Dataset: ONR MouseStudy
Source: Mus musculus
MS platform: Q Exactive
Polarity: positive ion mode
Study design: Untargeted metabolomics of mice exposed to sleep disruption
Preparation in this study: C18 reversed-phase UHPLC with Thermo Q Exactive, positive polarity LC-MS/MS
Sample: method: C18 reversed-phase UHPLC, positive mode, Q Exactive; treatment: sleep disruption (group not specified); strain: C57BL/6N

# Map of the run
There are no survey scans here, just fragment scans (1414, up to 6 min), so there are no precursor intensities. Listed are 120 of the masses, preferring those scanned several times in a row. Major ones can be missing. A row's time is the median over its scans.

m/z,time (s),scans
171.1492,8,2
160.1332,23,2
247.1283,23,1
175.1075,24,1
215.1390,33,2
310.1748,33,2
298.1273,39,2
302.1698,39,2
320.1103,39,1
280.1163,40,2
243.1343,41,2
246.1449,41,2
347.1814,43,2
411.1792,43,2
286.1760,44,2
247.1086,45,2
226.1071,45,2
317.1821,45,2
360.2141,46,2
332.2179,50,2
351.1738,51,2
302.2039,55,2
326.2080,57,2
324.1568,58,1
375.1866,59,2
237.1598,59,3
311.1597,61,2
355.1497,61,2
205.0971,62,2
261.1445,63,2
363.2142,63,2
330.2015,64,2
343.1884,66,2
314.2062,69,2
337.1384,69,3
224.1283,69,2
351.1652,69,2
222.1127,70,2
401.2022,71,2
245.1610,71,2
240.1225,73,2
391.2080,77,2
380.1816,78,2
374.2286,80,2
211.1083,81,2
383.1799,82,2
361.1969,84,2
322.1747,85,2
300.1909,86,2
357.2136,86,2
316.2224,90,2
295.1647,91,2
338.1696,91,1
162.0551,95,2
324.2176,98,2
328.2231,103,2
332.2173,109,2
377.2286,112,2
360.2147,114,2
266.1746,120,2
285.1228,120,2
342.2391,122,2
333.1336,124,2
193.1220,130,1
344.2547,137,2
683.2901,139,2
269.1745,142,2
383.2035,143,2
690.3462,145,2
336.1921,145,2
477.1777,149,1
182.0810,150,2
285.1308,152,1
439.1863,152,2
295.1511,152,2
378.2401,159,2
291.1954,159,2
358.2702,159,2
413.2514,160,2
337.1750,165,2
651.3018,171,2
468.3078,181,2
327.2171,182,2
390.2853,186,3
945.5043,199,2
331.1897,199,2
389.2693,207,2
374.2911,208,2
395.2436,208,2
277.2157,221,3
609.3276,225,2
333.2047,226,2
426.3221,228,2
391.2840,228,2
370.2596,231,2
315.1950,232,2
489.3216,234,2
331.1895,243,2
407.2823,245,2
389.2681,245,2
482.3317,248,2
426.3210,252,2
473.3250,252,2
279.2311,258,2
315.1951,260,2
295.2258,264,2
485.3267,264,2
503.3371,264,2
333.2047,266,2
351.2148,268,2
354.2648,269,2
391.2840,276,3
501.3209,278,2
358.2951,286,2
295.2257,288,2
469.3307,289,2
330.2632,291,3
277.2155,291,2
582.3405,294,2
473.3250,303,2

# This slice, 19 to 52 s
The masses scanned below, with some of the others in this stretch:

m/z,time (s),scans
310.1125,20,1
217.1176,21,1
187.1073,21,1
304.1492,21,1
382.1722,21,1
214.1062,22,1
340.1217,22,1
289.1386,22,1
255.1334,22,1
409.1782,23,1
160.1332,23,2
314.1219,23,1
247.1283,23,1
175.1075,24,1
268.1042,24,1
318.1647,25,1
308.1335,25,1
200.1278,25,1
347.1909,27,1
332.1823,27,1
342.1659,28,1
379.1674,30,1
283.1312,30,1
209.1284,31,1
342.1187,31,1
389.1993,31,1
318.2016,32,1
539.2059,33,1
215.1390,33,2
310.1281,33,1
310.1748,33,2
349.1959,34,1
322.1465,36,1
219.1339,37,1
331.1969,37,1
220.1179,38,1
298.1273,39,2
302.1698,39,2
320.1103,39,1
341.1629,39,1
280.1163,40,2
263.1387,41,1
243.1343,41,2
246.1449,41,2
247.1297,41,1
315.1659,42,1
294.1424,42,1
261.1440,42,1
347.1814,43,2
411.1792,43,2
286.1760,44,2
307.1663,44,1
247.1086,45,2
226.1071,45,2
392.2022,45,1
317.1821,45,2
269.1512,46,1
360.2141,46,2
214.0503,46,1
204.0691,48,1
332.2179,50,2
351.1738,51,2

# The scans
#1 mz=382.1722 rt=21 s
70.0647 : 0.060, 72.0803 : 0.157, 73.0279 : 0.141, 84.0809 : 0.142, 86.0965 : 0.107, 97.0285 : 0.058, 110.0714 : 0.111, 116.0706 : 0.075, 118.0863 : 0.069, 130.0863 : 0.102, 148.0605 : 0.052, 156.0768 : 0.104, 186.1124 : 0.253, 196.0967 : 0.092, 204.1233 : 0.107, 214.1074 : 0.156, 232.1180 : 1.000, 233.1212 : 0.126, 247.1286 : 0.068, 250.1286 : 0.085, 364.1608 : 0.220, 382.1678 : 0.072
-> Likely formula C15H27NO10 ([M+H]+, ion C15H28NO10+). Confidence 0.98. Likely class: Carboxylic acids and derivatives.
Peak assignments: 70.0647: C4H8N+; 72.0803: C4H10N+; 73.0279: C3H5O2+; 84.0809: C5H10N+; 86.0965: C5H12N+; 97.0285: C5H5O2+; 116.0706: C5H10NO2+; 118.0863: C5H12NO2+; 130.0863: C6H12NO2+; 148.0605: C5H10NO4+; 186.1124: C9H16NO3+; 196.0967: C10H14NO3+; 204.1233: C9H18NO4+; 214.1074: C10H16NO4+; 232.1180: C10H18NO5+; 250.1286: C10H20NO6+; 364.1608: C15H26NO9+; 382.1678: precursor

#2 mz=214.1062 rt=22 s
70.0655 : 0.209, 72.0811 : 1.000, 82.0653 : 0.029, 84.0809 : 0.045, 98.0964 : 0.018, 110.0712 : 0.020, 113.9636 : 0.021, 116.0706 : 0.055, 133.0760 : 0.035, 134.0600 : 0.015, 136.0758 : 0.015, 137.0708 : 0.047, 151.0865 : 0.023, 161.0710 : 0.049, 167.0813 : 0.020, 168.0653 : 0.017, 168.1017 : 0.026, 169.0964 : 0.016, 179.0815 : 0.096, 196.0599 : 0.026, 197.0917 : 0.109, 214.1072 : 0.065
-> Likely formula C10H15NO4 ([M+H]+, ion C10H16NO4+). Confidence 0.91. Likely class: Carboxylic acids and derivatives.
Possible structures for C10H15NO4 [M+H]+ (probability): CC(=O)C=CC(=O)NC(C(=O)O)C(C)C (in silico) (15%); other (85%)
Peak assignments: 70.0655: C4H8N+; 72.0811: C4H10N+; 84.0809: C5H10N+; 116.0706: C5H10NO2+; 214.1072: precursor

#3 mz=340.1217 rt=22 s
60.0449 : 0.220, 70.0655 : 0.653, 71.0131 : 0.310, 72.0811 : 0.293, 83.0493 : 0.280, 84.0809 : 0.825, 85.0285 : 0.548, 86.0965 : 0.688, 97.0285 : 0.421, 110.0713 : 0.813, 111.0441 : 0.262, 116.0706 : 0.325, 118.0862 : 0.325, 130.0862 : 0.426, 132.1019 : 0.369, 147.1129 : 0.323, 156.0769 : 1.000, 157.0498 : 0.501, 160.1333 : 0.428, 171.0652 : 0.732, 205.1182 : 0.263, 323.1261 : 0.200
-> Tentative composition C12H22NO10+. This scan alone may not settle the call. Confidence 0.68.
Peak assignments: 71.0131: C3H3O2+; 83.0493: C5H7O+; 85.0285: C4H5O2+; 97.0285: C5H5O2+; 111.0441: C6H7O2+; 157.0498: C7H9O4+; 160.1333: C8H18NO2+; 171.0652: C8H11O4+

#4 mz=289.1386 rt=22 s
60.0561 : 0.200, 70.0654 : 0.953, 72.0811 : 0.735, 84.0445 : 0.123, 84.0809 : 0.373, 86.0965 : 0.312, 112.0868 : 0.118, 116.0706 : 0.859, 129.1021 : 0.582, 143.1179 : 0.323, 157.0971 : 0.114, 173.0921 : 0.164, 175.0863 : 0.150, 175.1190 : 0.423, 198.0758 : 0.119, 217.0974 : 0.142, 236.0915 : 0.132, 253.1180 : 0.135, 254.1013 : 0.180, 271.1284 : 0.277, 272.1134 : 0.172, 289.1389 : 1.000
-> Likely formula C12H20N2O6 ([M+H]+, ion C12H21N2O6+). Confidence 0.85. Likely class: Diazines. This scan alone may not settle the call.
Peak assignments: 70.0654: C4H8N+; 72.0811: C4H10N+; 84.0445: C4H6NO+; 84.0809: C5H10N+; 86.0965: C5H12N+; 116.0706: C5H10NO2+; 129.1021: C6H13N2O+; 143.1179: C7H15N2O+; 157.0971: C7H13N2O2+; 173.0921: C7H13N2O3+; 175.0863: C10H11N2O+; 198.0758: C9H12NO4+; 217.0974: C12H13N2O2+; 236.0915: C12H14NO4+; 253.1180: C12H17N2O4+; 254.1013: C12H16NO5+; 271.1284: C12H19N2O5+; 272.1134: C12H18NO6+; 289.1389: precursor

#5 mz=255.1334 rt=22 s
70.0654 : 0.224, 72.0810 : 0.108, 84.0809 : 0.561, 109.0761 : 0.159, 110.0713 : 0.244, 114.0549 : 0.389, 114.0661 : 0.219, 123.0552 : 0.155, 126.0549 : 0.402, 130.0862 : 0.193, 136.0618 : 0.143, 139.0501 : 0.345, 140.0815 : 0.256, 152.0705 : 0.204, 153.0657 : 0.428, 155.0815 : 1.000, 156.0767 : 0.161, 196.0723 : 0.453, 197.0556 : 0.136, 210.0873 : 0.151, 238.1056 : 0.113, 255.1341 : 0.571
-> Likely formula C12H18N2O4 ([M+H]+, ion C12H19N2O4+). Confidence 0.76.
Possible structures for C12H18N2O4 [M+H]+ (probability): Pyridosine, Cc1cc(=O)c(O)cn1CCCCC(N)C(=O)O (23%); Furosine, NC(CCCCNCC(=O)c1ccco1)C(=O)O (6%); other (71%)
Peak assignments: 70.0654: C4H8N+; 72.0810: C4H10N+; 84.0809: C5H10N+; 109.0761: C6H9N2+; 114.0549: C5H8NO2+; 123.0552: C6H7N2O+; 126.0549: C6H8NO2+; 130.0862: C6H12NO2+; 139.0501: C6H7N2O2+; 152.0705: C8H10NO2+; 153.0657: C7H9N2O2+; 155.0815: C7H11N2O2+; 196.0723: C10H12O4+•; 197.0556: C8H9N2O4+; 255.1341: precursor

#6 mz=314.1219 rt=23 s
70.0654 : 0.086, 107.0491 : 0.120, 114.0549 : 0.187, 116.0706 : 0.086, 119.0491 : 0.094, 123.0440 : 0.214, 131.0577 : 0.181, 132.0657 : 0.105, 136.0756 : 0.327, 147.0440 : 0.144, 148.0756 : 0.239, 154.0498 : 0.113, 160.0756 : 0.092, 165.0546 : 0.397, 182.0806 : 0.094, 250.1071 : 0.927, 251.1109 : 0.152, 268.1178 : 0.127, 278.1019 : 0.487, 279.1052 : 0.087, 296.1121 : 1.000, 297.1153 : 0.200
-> Likely formula C14H19NO7 ([M+H]+, ion C14H20NO7+). Confidence 1.00. Likely class: Carboxylic acids and derivatives.
Possible structures for C14H19NO7 [M+H]+ (probability): O=C(O)C(Cc1ccc(O)cc1)NCC1(O)OCC(O)C1O (in silico) (13%); O=C(O)C(Cc1ccc(O)cc1)NCC(=O)C(O)C(O)CO (in silico) (6%); other (81%)
Peak assignments: 70.0654: C4H8N+; 107.0491: C7H7O+; 114.0549: C5H8NO2+; 116.0706: C5H10NO2+; 119.0491: C8H7O+; 123.0440: C7H7O2+; 132.0657: C5H10NO3+; 136.0756: C8H10NO+; 147.0440: C9H7O2+; 148.0756: C9H10NO+; 154.0498: C7H8NO3+; 160.0756: C10H10NO+; 165.0546: C9H9O3+; 182.0806: C9H12NO3+; 250.1071: C13H16NO4+; 268.1178: C13H18NO5+; 278.1019: C14H16NO5+; 296.1121: C14H18NO6+

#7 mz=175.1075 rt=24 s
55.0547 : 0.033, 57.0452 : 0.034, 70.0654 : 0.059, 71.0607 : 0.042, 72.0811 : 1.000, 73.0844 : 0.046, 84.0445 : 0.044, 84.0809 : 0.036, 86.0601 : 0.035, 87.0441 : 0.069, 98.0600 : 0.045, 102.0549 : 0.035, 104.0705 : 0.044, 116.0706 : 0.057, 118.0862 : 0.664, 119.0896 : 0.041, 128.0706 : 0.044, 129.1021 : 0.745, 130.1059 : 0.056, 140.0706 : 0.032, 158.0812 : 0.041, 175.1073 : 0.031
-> Gly-Val, C7H14N2O3, [M+H]+, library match (level 2). SMILES CC(C)C(NC(=O)CN)C(=O)O.
Peak assignments: 55.0547: C4H7+; 70.0654: C4H8N+; 72.0811: C4H10N+ valine immonium; 84.0445: C4H6NO+; 84.0809: C5H10N+; 87.0441: C4H7O2+; 98.0600: C5H8NO+; 104.0705: C4H10NO2+; 116.0706: C5H10NO2+; 118.0862: C5H12NO2+; 128.0706: C6H10NO2+; 129.1021: C6H13N2O+; 175.1073: precursor

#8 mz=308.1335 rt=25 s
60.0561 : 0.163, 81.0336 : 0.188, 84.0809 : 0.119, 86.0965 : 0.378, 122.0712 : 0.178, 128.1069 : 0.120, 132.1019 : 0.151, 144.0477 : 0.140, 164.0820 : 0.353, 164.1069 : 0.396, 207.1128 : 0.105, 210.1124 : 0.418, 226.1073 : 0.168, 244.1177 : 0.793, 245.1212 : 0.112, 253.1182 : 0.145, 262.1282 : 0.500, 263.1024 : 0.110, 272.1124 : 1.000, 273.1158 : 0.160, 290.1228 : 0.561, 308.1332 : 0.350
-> Likely formula C12H21NO8 ([M+H]+, ion C12H22NO8+). Confidence 0.99. Likely class: Carboxylic acids and derivatives.
Possible structures for C12H21NO8 [M+H]+ (probability): CC(C)CC(NC(=O)C1OC(O)C(O)C(O)C1O)C(=O)O (in silico) (14%); CCC(C)C(NC(=O)C1OC(O)C(O)C(O)C1O)C(=O)O (in silico) (3%); other (83%)
Peak assignments: 81.0336: C5H5O+; 84.0809: C5H10N+; 86.0965: C5H12N+; 128.1069: C7H14NO+; 132.1019: C6H14NO2+; 164.1069: C10H14NO+; 210.1124: C11H16NO3+; 226.1073: C11H16NO4+; 244.1177: C11H18NO5+; 262.1282: C11H20NO6+; 272.1124: C12H18NO6+; 290.1228: C12H20NO7+; 308.1332: precursor

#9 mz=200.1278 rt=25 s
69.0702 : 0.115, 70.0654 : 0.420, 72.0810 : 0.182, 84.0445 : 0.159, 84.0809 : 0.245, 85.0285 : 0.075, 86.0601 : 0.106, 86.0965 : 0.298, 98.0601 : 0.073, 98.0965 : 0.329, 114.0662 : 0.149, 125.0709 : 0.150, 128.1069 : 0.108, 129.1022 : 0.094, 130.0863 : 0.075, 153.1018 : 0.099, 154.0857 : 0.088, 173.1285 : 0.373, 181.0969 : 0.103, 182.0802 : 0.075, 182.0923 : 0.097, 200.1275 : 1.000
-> Ion formula C10H18NO3+; adduct and structure open. Confidence 0.99.
Peak assignments: 69.0702: C5H9+; 70.0654: C4H8N+; 72.0810: C4H10N+; 84.0445: C4H6NO+; 84.0809: C5H10N+; 85.0285: C4H5O2+; 86.0601: C4H8NO+; 86.0965: C5H12N+; 98.0601: C5H8NO+; 98.0965: C6H12N+; 128.1069: C7H14NO+; 130.0863: C6H12NO2+; 154.0857: C8H12NO2+; 200.1275: precursor

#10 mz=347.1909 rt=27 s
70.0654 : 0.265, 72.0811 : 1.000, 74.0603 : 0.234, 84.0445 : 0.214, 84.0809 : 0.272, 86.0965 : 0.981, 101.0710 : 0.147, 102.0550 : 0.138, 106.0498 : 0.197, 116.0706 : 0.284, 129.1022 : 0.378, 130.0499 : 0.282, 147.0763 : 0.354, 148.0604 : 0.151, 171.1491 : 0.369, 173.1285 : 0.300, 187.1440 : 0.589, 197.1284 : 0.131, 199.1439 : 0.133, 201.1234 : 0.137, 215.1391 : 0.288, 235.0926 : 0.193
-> Likely formula C14H26N4O6 ([M+H]+, ion C14H27N4O6+). Confidence 0.99.
Peak assignments: 70.0654: C4H8N+; 72.0811: C4H10N+; 74.0603: C3H8NO+; 84.0445: C4H6NO+; 84.0809: C5H10N+; 86.0965: C5H12N+; 101.0710: C4H9N2O+; 102.0550: C4H8NO2+; 106.0498: C3H8NO3+; 116.0706: C5H10NO2+; 129.1022: C6H13N2O+; 130.0499: C5H8NO3+; 147.0763: C5H11N2O3+; 148.0604: C5H10NO4+; 171.1491: C9H19N2O+; 173.1285: C8H17N2O2+; 187.1440: C9H19N2O2+; 197.1284: C10H17N2O2+; 199.1439: C10H19N2O2+; 201.1234: C9H17N2O3+; 215.1391: C10H19N2O3+; 235.0926: C8H15N2O6+

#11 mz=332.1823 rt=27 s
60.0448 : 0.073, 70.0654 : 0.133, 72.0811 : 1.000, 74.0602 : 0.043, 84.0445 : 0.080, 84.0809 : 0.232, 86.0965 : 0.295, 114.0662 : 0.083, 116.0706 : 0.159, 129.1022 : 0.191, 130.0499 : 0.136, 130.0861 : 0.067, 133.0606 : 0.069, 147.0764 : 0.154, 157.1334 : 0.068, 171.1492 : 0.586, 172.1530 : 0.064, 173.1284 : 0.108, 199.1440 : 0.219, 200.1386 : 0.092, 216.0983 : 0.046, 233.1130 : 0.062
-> Likely formula C14H25N3O6 ([M+H]+, ion C14H26N3O6+). Confidence 0.99.
Possible structures for C14H25N3O6 [M+H]+ (probability): Val-Val-Asp, CC(C)C(N)C(=O)NC(C(=O)NC(CC(=O)O)C(=O)O)C(C)C (16%); other (84%)
Peak assignments: 60.0448: C2H6NO+; 70.0654: C4H8N+; 72.0811: C4H10N+; 74.0602: C3H8NO+; 84.0445: C4H6NO+; 84.0809: C5H10N+; 86.0965: C5H12N+; 114.0662: C4H8N3O+; 116.0706: C5H10NO2+; 129.1022: C6H13N2O+; 130.0499: C5H8NO3+; 130.0861: C6H12NO2+; 133.0606: C4H9N2O3+; 147.0764: C5H11N2O3+; 157.1334: C8H17N2O+; 171.1492: C9H19N2O+; 173.1284: C8H17N2O2+; 199.1440: C10H19N2O2+; 200.1386: C9H18N3O2+; 216.0983: C8H14N3O4+; 233.1130: C9H17N2O5+

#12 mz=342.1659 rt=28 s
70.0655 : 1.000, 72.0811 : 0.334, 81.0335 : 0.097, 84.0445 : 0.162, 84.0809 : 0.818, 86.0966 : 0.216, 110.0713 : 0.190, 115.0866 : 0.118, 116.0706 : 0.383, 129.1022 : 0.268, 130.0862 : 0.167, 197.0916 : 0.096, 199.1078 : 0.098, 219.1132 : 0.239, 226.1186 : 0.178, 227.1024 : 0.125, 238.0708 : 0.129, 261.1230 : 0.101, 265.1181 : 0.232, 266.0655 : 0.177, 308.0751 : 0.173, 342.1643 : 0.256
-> Likely formula C15H23N3O6 ([M+H]+, ion C15H24N3O6+). Confidence 0.98.
Possible structures for C15H23N3O6 [M+H]+ (probability): Glu-Pro-Pro, NC(CCC(=O)O)C(=O)N1CCCC1C(=O)N1CCCC1C(=O)O (10%); other (90%)
Peak assignments: 70.0655: C4H8N+; 72.0811: C4H10N+; 81.0335: C5H5O+; 84.0445: C4H6NO+; 84.0809: C5H10N+; 86.0966: C5H12N+; 110.0713: C5H8N3+; 115.0866: C5H11N2O+; 116.0706: C5H10NO2+; 129.1022: C6H13N2O+; 130.0862: C6H12NO2+; 197.0916: C9H13N2O3+; 199.1078: C9H15N2O3+; 219.1132: C12H15N2O2+; 226.1186: C10H16N3O3+; 227.1024: C10H15N2O4+; 238.0708: C11H12NO5+; 261.1230: C14H17N2O3+; 265.1181: C13H17N2O4+; 342.1643: precursor

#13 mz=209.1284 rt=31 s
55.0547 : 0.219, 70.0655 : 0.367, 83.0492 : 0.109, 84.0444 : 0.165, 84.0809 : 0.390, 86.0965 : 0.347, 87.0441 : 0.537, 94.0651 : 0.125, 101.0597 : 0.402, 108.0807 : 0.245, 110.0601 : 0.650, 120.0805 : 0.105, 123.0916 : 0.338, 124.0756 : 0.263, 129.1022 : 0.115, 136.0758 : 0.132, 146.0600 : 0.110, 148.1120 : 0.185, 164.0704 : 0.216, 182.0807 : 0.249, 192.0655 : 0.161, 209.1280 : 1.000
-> Tentative composition C11H17N2O2+. Confidence 0.78.
Peak assignments: 55.0547: C4H7+; 70.0655: C4H8N+; 83.0492: C5H7O+; 84.0444: C4H6NO+; 84.0809: C5H10N+; 86.0965: C5H12N+; 87.0441: C4H7O2+; 94.0651: C6H8N+; 101.0597: C5H9O2+; 108.0807: C7H10N+; 110.0601: C6H8NO+; 120.0805: C8H10N+; 123.0916: C7H11N2+; 124.0756: C7H10NO+; 129.1022: C6H13N2O+; 136.0758: C8H10NO+; 146.0600: C9H8NO+; 148.1120: C10H14N+; 164.0704: C9H10NO2+; 209.1280: precursor

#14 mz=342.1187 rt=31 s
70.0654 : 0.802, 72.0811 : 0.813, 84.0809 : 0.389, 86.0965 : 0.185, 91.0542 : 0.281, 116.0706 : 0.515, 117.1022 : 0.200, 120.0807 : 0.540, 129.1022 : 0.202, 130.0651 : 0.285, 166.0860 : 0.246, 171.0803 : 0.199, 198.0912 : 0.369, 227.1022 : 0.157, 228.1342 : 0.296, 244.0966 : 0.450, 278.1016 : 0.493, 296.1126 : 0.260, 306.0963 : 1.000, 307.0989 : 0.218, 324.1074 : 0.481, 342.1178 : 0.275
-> Likely formula C15H19NO8 ([M+H]+, ion C15H20NO8+). Confidence 0.96.
Possible structures for C15H19NO8 [M+H]+ (probability): O=C(O)C(Cc1ccccc1)NC(=O)C1OC(O)C(O)C(O)C1O (in silico) (15%); O=CC(O)C(O)C(O)C(O)C(=O)NC(Cc1ccccc1)C(=O)O (in silico) (3%); other (82%)
Peak assignments: 70.0654: C4H8N+; 72.0811: C4H10N+; 84.0809: C5H10N+; 86.0965: C5H12N+; 91.0542: C7H7+; 116.0706: C5H10NO2+; 120.0807: C8H10N+; 130.0651: C9H8N+; 166.0860: C9H12NO2+; 171.0803: C12H11O+; 198.0912: C13H12NO+; 244.0966: C14H14NO3+; 278.1016: C14H16NO5+; 296.1126: C14H18NO6+; 306.0963: C15H16NO6+; 324.1074: C15H18NO7+; 342.1178: precursor

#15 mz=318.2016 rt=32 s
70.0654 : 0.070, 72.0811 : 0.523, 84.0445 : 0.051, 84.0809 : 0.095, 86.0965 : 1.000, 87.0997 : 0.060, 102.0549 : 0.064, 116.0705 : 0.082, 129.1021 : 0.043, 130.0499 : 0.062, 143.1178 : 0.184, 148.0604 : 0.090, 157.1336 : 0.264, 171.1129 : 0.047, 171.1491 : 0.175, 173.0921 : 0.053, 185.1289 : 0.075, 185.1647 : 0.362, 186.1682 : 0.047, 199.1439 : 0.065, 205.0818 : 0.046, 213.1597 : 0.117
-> Likely formula C14H27N3O5 ([M+H]+, ion C14H28N3O5+). Confidence 0.97. Likely class: Polypeptides.
Peak assignments: 70.0654: C4H8N+; 72.0811: C4H10N+; 84.0445: C4H6NO+; 84.0809: C5H10N+; 86.0965: C5H12N+; 102.0549: C4H8NO2+; 116.0705: C5H10NO2+; 129.1021: C6H13N2O+; 130.0499: C5H8NO3+; 143.1178: C7H15N2O+; 148.0604: C5H10NO4+; 157.1336: C8H17N2O+; 171.1129: C8H15N2O2+; 171.1491: C9H19N2O+; 173.0921: C7H13N2O3+; 185.1289: C9H17N2O2+; 185.1647: C10H21N2O+; 199.1439: C10H19N2O2+; 205.0818: C7H13N2O5+; 213.1597: C11H21N2O2+

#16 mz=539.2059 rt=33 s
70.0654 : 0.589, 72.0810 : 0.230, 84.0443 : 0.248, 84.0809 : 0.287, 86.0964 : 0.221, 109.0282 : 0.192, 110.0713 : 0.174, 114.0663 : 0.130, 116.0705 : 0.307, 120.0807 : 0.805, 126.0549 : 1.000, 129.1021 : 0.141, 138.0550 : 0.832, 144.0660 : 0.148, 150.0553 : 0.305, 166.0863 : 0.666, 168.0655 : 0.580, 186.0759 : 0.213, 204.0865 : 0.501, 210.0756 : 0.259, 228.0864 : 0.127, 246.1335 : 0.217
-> Tentatively (NAG)(DAM)-None, CC(=O)NC1C(OC2C(COC(C)=O)OC(O)C(NC(C)=O)C2OC(C)C(=O)O)OC(CO)C(O)C1O or a related isomer (C21H34N2O14, [M+H]+). Confidence 0.65. Likely class: Organooxygen compounds. This scan alone may not settle the call.
Possible structures for C21H34N2O14 [M+H]+ (probability): (NAG)(DAM)-None, CC(=O)NC1C(OC2C(COC(C)=O)OC(O)C(NC(C)=O)C2OC(C)C(=O)O)OC(CO)C(O)C1O (38%); (DAG)(NAM)-None, CC(=O)NC1C(OC2C(CO)OC(O)C(NC(C)=O)C2OC(C)C(=O)O)OC(COC(C)=O)C(O)C1O (3%); other (59%)
Peak assignments: 70.0654: C4H8N+; 72.0810: C4H10N+; 84.0443: C4H6NO+; 84.0809: C5H10N+; 86.0964: C5H12N+; 109.0282: C6H5O2+; 116.0705: C5H10NO2+; 120.0807: C8H10N+; 126.0549: C6H8NO2+; 129.1021: C6H13N2O+; 138.0550: C7H8NO2+; 144.0660: C6H10NO3+; 150.0553: C8H8NO2+; 166.0863: C9H12NO2+; 168.0655: C8H10NO3+; 186.0759: C8H12NO4+; 204.0865: C8H14NO5+; 210.0756: C10H12NO4+; 228.0864: C10H14NO5+; 246.1335: C11H20NO5+

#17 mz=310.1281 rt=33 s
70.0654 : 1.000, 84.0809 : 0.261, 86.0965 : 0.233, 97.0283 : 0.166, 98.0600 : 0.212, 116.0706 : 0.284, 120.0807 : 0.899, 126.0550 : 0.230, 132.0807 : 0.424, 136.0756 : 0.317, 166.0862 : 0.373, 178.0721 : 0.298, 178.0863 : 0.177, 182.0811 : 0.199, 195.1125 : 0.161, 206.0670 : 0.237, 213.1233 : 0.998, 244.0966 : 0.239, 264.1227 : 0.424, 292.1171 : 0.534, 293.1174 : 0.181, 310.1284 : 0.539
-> Tentative composition C15H20NO6+. Confidence 0.78.
Peak assignments: 70.0654: C4H8N+; 84.0809: C5H10N+; 86.0965: C5H12N+; 97.0283: C5H5O2+; 98.0600: C5H8NO+; 116.0706: C5H10NO2+; 120.0807: C8H10N+; 126.0550: C6H8NO2+; 132.0807: C9H10N+; 136.0756: C8H10NO+; 166.0862: C9H12NO2+; 178.0863: C10H12NO2+; 182.0811: C9H12NO3+; 206.0670: C7H12NO6+; 244.0966: C14H14NO3+; 264.1227: C14H18NO4+; 292.1171: C15H18NO5+; 310.1284: precursor

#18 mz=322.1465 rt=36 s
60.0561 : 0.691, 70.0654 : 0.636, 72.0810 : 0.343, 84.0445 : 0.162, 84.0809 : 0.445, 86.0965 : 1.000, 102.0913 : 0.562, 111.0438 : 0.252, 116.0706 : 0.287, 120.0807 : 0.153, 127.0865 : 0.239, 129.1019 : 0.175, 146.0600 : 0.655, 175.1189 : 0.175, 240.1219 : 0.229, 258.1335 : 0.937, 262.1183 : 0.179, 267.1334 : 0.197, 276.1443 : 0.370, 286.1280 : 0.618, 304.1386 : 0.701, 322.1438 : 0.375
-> Small ions: 120.0807 C8H10N+, 116.0706 C5H10NO2+, 86.0965 C5H12N+, 84.0809 C5H10N+, 84.0445 C4H6NO+, 72.0810 C4H10N+, 70.0654 C4H8N+. Commonly read as 120.0807 (phenylalanine immonium), 86.0965 (leucine or isoleucine immonium), 84.0809 (lysine or pipecolate immonium), though other structures fit. No formula scored well. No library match.

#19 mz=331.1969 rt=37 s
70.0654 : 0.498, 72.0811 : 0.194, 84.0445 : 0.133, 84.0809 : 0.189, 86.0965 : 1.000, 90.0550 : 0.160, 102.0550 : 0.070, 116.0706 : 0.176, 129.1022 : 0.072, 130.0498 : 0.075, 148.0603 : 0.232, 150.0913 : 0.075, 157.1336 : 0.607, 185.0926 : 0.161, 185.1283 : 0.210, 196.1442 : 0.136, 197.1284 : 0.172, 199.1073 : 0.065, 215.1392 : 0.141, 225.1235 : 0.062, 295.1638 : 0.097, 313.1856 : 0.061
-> Tentatively Asn-Val-Val, CC(C)C(NC(=O)C(NC(=O)C(N)CC(N)=O)C(C)C)C(=O)O or a related isomer (C14H26N4O5, [M+H]+). This scan alone may not settle the call. Confidence 0.51.
Possible structures for C14H26N4O5 [M+H]+ (probability): Asn-Val-Val, CC(C)C(NC(=O)C(NC(=O)C(N)CC(N)=O)C(C)C)C(=O)O (30%); other (70%)
Peak assignments: 70.0654: C4H8N+; 72.0811: C4H10N+; 84.0445: C4H6NO+; 84.0809: C5H10N+; 86.0965: C5H12N+; 90.0550: C3H8NO2+; 102.0550: C4H8NO2+; 116.0706: C5H10NO2+; 129.1022: C6H13N2O+; 130.0498: C5H8NO3+; 148.0603: C5H10NO4+; 150.0913: C9H12NO+; 157.1336: C8H17N2O+; 185.0926: C8H13N2O3+; 185.1283: C9H17N2O2+; 196.1442: C10H18N3O+; 197.1284: C10H17N2O2+; 199.1073: C9H15N2O3+; 215.1392: C10H19N2O3+; 225.1235: C11H17N2O3+; 313.1856: C14H25N4O4+

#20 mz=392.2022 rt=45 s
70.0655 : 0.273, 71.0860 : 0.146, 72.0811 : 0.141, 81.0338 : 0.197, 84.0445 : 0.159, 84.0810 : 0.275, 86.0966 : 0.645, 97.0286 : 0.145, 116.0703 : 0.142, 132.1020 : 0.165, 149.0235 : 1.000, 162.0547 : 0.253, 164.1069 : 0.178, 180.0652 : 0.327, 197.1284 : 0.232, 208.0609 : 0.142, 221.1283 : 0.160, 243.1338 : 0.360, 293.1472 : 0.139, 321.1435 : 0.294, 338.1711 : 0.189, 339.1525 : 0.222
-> Losses from the precursor: 3 H2O to 338.1711. Small ions: 132.1020 C6H14NO2+, 116.0703 C5H10NO2+, 97.0286 C5H5O2+, 86.0966 C5H12N+, 84.0810 C5H10N+, 84.0445 C4H6NO+, 81.0338 C5H5O+, 72.0811 C4H10N+, 71.0860 C5H11+, 70.0655 C4H8N+. Commonly read as 86.0966 (leucine or isoleucine immonium), 84.0810 (lysine or pipecolate immonium), 84.0445 (glutamate or glutamine fragment), though other structures fit. No formula scored well. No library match.

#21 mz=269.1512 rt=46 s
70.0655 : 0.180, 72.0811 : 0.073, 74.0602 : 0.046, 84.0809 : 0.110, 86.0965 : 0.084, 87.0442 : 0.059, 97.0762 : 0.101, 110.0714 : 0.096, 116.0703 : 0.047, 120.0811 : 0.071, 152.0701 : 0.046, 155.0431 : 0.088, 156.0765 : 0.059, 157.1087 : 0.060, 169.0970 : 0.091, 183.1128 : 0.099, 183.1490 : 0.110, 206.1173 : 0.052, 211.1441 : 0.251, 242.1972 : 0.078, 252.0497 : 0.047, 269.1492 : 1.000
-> Tentative composition C13H21N2O4+. This scan alone may not settle the call. Confidence 0.70.
Peak assignments: 70.0655: C4H8N+; 72.0811: C4H10N+; 74.0602: C3H8NO+; 84.0809: C5H10N+; 86.0965: C5H12N+; 87.0442: C4H7O2+; 97.0762: C5H9N2+; 116.0703: C5H10NO2+; 120.0811: C8H10N+; 152.0701: C8H10NO2+; 169.0970: C8H13N2O2+; 183.1128: C9H15N2O2+; 183.1490: C10H19N2O+; 206.1173: C12H16NO2+; 211.1441: C11H19N2O2+; 269.1492: precursor

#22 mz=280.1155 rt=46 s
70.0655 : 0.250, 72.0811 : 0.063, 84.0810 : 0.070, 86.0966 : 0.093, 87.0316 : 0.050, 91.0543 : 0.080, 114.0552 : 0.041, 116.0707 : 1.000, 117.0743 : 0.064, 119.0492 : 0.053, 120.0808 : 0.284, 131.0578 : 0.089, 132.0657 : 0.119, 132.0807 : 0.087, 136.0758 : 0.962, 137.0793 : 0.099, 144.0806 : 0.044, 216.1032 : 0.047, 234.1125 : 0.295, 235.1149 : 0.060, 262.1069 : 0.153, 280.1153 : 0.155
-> Small ions: 136.0758 C8H10NO+, 132.0657 C5H10NO3+, 120.0808 C8H10N+, 116.0707 C5H10NO2+, 91.0543 C7H7+, 86.0966 C5H12N+, 84.0810 C5H10N+, 72.0811 C4H10N+, 70.0655 C4H8N+. Commonly read as 136.0758 (tyrosine immonium), 120.0808 (phenylalanine immonium), 70.0655 (proline immonium), though other structures fit. No formula scored well. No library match.

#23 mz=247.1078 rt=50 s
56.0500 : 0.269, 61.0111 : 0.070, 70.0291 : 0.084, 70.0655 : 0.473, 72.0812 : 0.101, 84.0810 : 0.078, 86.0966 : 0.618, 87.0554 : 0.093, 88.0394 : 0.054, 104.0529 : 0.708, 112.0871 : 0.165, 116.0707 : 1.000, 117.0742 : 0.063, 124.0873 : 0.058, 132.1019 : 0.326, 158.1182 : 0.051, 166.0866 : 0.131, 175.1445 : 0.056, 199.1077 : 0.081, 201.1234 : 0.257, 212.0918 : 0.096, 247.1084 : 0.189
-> Small ions: 88.0394 C3H6NO2+, 87.0554 C3H7N2O+, 84.0810 C5H10N+, 72.0812 C4H10N+, 70.0655 C4H8N+, 70.0291 C3H4NO+, 56.0500 C3H6N+. Commonly read as 70.0655 (proline immonium), though other structures fit. No formula scored well. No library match.

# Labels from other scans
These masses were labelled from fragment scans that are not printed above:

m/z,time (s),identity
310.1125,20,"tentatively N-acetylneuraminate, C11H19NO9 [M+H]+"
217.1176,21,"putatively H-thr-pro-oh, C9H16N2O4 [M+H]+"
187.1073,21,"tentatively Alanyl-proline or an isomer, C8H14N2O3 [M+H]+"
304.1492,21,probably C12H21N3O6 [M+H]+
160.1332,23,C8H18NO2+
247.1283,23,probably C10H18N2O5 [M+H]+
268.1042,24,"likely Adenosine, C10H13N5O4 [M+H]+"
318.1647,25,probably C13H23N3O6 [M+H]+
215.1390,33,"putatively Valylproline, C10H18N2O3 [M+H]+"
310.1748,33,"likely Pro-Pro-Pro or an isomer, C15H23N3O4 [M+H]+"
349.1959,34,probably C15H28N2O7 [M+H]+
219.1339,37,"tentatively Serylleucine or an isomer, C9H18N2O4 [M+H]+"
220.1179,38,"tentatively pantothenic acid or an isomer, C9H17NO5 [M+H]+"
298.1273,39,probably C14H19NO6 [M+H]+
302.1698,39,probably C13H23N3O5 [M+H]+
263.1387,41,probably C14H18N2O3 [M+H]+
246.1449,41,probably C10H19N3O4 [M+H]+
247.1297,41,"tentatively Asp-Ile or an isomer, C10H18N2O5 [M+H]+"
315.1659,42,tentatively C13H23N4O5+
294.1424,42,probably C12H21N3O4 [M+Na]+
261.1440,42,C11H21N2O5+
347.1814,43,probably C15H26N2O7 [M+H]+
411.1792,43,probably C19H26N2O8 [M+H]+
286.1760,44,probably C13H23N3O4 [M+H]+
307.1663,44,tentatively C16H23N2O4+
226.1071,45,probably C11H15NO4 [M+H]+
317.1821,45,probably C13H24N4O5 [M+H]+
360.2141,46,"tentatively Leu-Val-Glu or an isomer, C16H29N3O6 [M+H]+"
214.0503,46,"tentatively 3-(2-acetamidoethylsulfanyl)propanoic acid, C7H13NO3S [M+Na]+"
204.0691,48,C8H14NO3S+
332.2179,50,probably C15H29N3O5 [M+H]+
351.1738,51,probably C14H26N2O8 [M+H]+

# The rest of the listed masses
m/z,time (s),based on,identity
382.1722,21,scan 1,probably C15H27NO10 [M+H]+
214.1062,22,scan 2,probably C10H15NO4 [M+H]+
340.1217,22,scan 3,tentatively C12H22NO10+
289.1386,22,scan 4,probably C12H20N2O6 [M+H]+
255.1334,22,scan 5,probably C12H18N2O4 [M+H]+
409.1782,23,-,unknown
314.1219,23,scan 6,probably C14H19NO7 [M+H]+
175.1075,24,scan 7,"putatively Gly-Val, C7H14N2O3 [M+H]+"
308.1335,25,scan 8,probably C12H21NO8 [M+H]+
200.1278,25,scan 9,C10H18NO3+
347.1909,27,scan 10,probably C14H26N4O6 [M+H]+
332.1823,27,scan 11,probably C14H25N3O6 [M+H]+
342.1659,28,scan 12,probably C15H23N3O6 [M+H]+
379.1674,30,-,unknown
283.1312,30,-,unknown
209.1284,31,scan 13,tentatively C11H17N2O2+
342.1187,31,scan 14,probably C15H19NO8 [M+H]+
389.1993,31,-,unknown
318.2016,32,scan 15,probably C14H27N3O5 [M+H]+
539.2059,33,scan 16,"tentatively (NAG)(DAM)-None or an isomer, C21H34N2O14 [M+H]+"
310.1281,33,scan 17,tentatively C15H20NO6+
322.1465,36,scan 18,unknown
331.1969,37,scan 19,"tentatively Asn-Val-Val or an isomer, C14H26N4O5 [M+H]+"
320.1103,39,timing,probably [M+Na]+ of the molecule that gives 298.1273 (C14H19NO6)
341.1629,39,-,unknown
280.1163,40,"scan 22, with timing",probably [M+H-H2O]+ of the molecule that gives 298.1273 (C14H19NO6)
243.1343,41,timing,probably [M+NH4]+ of the molecule that gives 226.1071 (C11H15NO4)
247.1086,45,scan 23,unknown
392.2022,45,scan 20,unknown
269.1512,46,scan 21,tentatively C13H21N2O4+

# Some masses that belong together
- At 39 s, 3 masses probably come from one molecule, C14H19NO6: 298.1273 [M+H]+, 320.1103 [M+Na]+ and 280.1163 [M+H-H2O]+.
- At 45 s, 2 masses probably come from one molecule, C11H15NO4: 226.1071 [M+H]+ and 243.1343 [M+NH4]+.